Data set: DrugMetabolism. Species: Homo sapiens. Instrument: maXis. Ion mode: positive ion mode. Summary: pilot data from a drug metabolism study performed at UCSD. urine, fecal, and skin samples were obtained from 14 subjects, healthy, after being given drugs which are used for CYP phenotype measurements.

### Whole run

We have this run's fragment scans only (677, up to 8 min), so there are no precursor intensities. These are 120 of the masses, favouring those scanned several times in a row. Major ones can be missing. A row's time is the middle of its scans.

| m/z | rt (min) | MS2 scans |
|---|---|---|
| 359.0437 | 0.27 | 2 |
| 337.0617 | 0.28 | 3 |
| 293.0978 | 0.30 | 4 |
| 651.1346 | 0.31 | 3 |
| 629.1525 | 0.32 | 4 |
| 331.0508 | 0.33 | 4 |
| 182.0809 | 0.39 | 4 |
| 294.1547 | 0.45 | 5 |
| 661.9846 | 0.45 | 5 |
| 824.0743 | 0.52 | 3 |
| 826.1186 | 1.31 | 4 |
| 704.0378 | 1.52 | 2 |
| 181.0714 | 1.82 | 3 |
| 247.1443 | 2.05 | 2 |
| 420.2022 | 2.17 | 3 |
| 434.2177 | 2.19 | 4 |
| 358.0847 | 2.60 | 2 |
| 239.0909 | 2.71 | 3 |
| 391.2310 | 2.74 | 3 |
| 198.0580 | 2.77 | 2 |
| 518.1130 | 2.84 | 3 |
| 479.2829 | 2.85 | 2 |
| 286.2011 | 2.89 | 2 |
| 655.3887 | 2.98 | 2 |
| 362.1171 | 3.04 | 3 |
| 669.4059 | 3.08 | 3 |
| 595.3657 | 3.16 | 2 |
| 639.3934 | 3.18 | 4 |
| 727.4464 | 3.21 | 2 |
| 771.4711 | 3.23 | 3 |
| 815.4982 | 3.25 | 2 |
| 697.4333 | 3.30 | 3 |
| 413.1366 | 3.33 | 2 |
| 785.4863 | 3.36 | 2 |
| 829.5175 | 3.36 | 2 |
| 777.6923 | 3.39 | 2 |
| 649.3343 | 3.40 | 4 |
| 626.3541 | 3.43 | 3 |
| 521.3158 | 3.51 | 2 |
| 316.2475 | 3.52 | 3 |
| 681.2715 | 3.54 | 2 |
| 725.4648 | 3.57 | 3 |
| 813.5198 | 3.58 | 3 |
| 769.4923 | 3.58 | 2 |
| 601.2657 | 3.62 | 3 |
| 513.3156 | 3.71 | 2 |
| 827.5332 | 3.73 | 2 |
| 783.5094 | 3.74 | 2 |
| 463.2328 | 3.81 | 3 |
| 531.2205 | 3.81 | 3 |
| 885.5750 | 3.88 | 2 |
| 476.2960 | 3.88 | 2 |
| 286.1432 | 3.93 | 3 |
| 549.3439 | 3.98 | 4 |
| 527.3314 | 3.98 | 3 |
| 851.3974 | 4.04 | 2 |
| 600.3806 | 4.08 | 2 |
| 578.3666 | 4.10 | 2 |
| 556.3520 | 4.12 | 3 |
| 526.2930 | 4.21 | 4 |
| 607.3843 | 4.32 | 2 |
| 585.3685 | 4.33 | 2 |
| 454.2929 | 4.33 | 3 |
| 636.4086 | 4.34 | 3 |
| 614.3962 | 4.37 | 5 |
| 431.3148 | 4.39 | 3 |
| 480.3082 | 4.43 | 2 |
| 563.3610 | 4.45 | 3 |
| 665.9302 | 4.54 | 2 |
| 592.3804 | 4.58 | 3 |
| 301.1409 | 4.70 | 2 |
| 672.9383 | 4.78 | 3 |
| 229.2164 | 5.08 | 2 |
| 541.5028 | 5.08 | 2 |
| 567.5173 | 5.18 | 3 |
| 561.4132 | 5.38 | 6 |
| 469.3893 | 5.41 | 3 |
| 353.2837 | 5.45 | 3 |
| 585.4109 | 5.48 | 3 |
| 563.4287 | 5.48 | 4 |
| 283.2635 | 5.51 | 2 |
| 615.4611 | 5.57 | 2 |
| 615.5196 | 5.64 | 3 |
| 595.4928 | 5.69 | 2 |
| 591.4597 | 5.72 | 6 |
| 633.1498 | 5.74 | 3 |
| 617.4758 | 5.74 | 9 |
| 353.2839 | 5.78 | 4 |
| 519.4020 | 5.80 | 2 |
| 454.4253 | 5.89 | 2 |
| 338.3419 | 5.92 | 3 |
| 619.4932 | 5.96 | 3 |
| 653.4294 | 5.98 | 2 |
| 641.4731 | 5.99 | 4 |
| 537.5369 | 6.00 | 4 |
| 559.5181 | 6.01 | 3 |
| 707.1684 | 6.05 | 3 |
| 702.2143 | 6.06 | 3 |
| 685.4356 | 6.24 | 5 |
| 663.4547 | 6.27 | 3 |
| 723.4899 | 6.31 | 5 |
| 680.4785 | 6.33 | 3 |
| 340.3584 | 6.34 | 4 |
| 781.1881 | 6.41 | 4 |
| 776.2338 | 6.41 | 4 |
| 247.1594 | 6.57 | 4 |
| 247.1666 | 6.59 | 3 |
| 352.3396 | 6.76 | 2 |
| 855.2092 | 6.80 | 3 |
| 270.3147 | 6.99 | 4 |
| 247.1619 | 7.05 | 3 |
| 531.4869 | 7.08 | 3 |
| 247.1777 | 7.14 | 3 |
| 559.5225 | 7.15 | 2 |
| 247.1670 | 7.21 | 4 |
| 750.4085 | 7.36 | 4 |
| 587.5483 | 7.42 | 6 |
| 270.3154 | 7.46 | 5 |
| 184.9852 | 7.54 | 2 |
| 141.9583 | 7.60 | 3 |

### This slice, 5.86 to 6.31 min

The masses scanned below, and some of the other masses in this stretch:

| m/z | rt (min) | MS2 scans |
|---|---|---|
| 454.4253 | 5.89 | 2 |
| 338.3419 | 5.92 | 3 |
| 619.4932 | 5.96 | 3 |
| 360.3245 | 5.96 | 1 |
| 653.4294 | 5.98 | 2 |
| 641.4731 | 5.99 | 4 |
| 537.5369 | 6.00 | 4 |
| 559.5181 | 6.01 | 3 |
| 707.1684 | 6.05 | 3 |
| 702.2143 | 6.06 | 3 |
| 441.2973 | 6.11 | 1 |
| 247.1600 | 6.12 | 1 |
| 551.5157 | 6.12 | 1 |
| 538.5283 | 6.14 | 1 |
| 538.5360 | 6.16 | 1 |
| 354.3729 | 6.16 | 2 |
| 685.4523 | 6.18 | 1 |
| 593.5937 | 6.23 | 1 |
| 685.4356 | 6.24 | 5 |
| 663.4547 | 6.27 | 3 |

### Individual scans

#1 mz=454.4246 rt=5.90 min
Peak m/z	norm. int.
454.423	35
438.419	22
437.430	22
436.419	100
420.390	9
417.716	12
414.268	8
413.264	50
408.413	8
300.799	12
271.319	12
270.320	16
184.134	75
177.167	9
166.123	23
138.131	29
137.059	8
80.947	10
Tentative composition C28H56NO3+. A better scan would help confirm this.

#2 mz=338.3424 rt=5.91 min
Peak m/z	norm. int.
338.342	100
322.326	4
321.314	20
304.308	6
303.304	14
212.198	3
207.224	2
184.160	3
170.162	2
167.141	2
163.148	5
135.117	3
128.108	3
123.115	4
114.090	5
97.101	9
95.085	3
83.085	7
Ion C22H44NO+, likely [M+H]+ of C22H43NO; structure open.
Peak assignments: 338.342 precursor; 321.314 C22H41O+ (loss of NH3); 303.304 C22H39+ (loss of H2O + NH3); 212.198 C13H26NO+ (loss of C9H18); 167.141 C11H19O+ (loss of C11H25N); 163.148 C12H19+; 135.117 C10H15+; 128.108 C7H14NO+; 123.115 C9H15+; 114.090 C6H12NO+; 97.101 C7H13+; 95.085 C7H11+; 83.085 C6H11+

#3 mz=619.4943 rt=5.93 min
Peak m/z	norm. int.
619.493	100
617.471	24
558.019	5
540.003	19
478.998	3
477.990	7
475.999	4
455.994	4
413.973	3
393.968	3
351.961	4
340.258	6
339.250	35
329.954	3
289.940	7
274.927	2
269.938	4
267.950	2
Tentative composition C38H67O6+. A better scan would help confirm this.

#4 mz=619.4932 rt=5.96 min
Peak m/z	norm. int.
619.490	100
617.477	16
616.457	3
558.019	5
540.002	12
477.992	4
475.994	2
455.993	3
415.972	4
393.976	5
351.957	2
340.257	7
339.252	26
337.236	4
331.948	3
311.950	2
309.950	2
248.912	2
Tentative composition C38H67O6+. A better scan would help confirm this.

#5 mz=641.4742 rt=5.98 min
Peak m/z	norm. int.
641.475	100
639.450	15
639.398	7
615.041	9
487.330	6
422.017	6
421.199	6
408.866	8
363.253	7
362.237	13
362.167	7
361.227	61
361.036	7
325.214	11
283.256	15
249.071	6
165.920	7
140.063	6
Tentative composition C40H65O6+. A better scan would help confirm this.

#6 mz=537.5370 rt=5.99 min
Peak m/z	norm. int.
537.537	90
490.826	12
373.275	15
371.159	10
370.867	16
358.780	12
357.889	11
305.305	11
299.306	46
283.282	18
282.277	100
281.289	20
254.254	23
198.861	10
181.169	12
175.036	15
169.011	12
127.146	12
Tentative composition C34H69N2O2+.

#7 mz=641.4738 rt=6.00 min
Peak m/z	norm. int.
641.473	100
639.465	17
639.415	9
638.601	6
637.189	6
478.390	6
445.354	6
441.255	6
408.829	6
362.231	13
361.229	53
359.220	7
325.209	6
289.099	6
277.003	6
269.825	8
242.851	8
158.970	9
Tentative composition C40H65O6+. A better scan would help confirm this.

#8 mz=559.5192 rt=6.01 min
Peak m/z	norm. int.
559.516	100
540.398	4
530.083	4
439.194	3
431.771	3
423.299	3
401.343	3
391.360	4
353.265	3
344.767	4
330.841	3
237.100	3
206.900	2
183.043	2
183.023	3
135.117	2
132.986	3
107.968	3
Tentative composition C34H68N2NaO2+. This ion alone may not settle the call.

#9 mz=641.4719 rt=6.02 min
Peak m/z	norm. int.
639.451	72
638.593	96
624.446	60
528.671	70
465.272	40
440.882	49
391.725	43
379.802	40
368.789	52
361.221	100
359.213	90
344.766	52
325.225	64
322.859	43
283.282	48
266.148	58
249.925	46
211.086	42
Tentative composition C40H65O6+. A better scan would help confirm this.

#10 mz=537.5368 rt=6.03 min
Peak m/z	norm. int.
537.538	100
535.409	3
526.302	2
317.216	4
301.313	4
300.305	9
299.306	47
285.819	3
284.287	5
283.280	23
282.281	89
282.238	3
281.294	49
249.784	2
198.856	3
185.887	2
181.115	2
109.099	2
[M+H]+ of C34H68N2O2; a weak lead is N-[2-(hexadecanoylamino)ethyl]hexadecanamide, CCCCCCCCCCCCCCCC(=O)NCCNC(=O)CCCCCCCCCCCCCCC or something close to it. A better scan would help confirm this.
Peak assignments: 537.538 precursor; 299.306 C18H39N2O+; 282.281 C18H36NO+; 281.294 C18H37N2+

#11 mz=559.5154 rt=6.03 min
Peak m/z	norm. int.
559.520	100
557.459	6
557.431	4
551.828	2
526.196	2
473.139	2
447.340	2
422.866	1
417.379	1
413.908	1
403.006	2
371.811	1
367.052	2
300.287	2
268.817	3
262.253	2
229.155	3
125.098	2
Appears at about the same time as scan 10, and the two masses fit one molecule, C34H68N2O2, as [M+H]+ there and [M+Na]+ here. The ion is then C34H68N2NaO2+.

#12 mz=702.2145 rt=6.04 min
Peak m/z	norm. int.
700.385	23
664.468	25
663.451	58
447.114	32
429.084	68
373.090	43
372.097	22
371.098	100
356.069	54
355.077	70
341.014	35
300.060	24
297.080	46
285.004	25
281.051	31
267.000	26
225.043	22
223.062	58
Reads as siloxane background ion. A better scan would help confirm this.

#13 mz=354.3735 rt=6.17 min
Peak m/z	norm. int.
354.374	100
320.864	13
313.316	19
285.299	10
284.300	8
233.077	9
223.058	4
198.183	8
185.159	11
Tentative composition C23H48NO+. A better scan would help confirm this.

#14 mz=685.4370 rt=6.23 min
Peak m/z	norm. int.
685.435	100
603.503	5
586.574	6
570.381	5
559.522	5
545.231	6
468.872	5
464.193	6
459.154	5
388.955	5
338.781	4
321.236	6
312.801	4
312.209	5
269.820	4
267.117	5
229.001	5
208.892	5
Ion formula C42H63NaO4P+; adduct and structure open. This ion alone may not settle the call.

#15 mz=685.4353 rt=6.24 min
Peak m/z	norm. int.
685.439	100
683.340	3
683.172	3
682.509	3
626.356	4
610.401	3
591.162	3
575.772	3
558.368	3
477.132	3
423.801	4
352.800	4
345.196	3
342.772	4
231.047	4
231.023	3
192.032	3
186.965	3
Ion formula C42H63NaO4P+; adduct and structure open. This ion alone may not settle the call.

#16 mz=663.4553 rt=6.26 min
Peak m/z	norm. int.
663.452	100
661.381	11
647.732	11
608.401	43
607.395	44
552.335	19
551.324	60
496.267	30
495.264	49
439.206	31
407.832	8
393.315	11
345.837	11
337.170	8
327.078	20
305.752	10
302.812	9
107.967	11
Ion C42H64O4P+, likely [M+H]+ of C42H63O4P; structure open.
Peak assignments: 663.452 precursor; 607.395 C38H56O4P+ (loss of C4H8); 551.324 C34H48O4P+ (loss of C8H16); 495.264 C30H40O4P+ (loss of C12H24); 439.206 C26H32O4P+
Possible structures for C42H63O4P [M+H]+ (probability): Tris(2,4-di-tert-butylphenyl)phosphate, CC(C)(C)c1ccc(OP(=O)(Oc2ccc(C(C)(C)C)cc2C(C)(C)C)Oc2ccc(C(C)(C)C)cc2C(C)(C)C)c(C(C)(C)C)c1 23%; CC(C)(C)c1cc(OP(=O)(Oc2ccc(C(C)(C)C)cc2C(C)(C)C)Oc2ccc(C(C)(C)C)cc2C(C)(C)C)cc(C(C)(C)C)c1 5%; tris(2,6-ditert-butylphenyl) phosphate, CC(C)(C)c1cccc(C(C)(C)C)c1OP(=O)(Oc1c(C(C)(C)C)cccc1C(C)(C)C)Oc1c(C(C)(C)C)cccc1C(C)(C)C 4%; tris(2,5-ditert-butylphenyl) phosphate, CC(C)(C)c1ccc(C(C)(C)C)c(OP(=O)(Oc2cc(C(C)(C)C)ccc2C(C)(C)C)Oc2cc(C(C)(C)C)ccc2C(C)(C)C)c1 4%; other 64%

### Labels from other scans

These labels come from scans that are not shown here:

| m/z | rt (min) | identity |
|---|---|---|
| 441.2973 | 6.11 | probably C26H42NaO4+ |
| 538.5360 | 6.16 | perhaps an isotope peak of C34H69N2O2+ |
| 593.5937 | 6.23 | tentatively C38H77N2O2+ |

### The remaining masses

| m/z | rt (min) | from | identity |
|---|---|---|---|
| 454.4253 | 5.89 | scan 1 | tentatively C28H56NO3+ |
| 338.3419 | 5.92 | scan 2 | probably C22H43NO [M+H]+ |
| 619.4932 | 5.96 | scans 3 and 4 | tentatively C38H67O6+ |
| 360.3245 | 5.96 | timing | probably [M+Na]+ of the molecule that gives 338.3419 (C22H43NO) |
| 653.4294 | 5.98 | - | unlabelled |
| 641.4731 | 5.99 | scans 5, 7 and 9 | tentatively C40H65O6+ |
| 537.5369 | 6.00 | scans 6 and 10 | tentatively N-[2-(hexadecanoylamino)ethyl]hexadecanamide or an isomer, C34H68N2O2 [M+H]+, usually a lab contaminant |
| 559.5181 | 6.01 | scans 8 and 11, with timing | probably [M+Na]+ of the molecule that gives 537.5369 (tentatively N-[2-(hexadecanoylamino)ethyl]hexadecanamide or an isomer), usually a lab contaminant |
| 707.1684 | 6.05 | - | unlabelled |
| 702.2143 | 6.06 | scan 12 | probably a siloxane background ion |
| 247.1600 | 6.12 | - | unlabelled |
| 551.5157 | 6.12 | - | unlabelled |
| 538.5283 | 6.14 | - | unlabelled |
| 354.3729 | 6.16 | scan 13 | tentatively C23H48NO+ |
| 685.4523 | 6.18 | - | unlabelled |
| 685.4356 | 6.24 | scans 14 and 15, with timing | probably [M+Na]+ of the molecule that gives 663.4547 (C42H63O4P) |
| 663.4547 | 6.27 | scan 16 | probably C42H63O4P [M+H]+ |

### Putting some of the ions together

- At 5.92 min, 2 masses probably come from one molecule, C22H43NO: 338.3419 [M+H]+ and 360.3245 [M+Na]+.
- At 6.00 min, 2 masses probably come from one molecule, tentatively N-[2-(hexadecanoylamino)ethyl]hexadecanamide or an isomer (C34H68N2O2), usually a lab contaminant: 537.5369 [M+H]+ and 559.5181 [M+Na]+.
- At 6.27 min, 2 masses probably come from one molecule, C42H63O4P: 663.4547 [M+H]+ and 685.4356 [M+Na]+.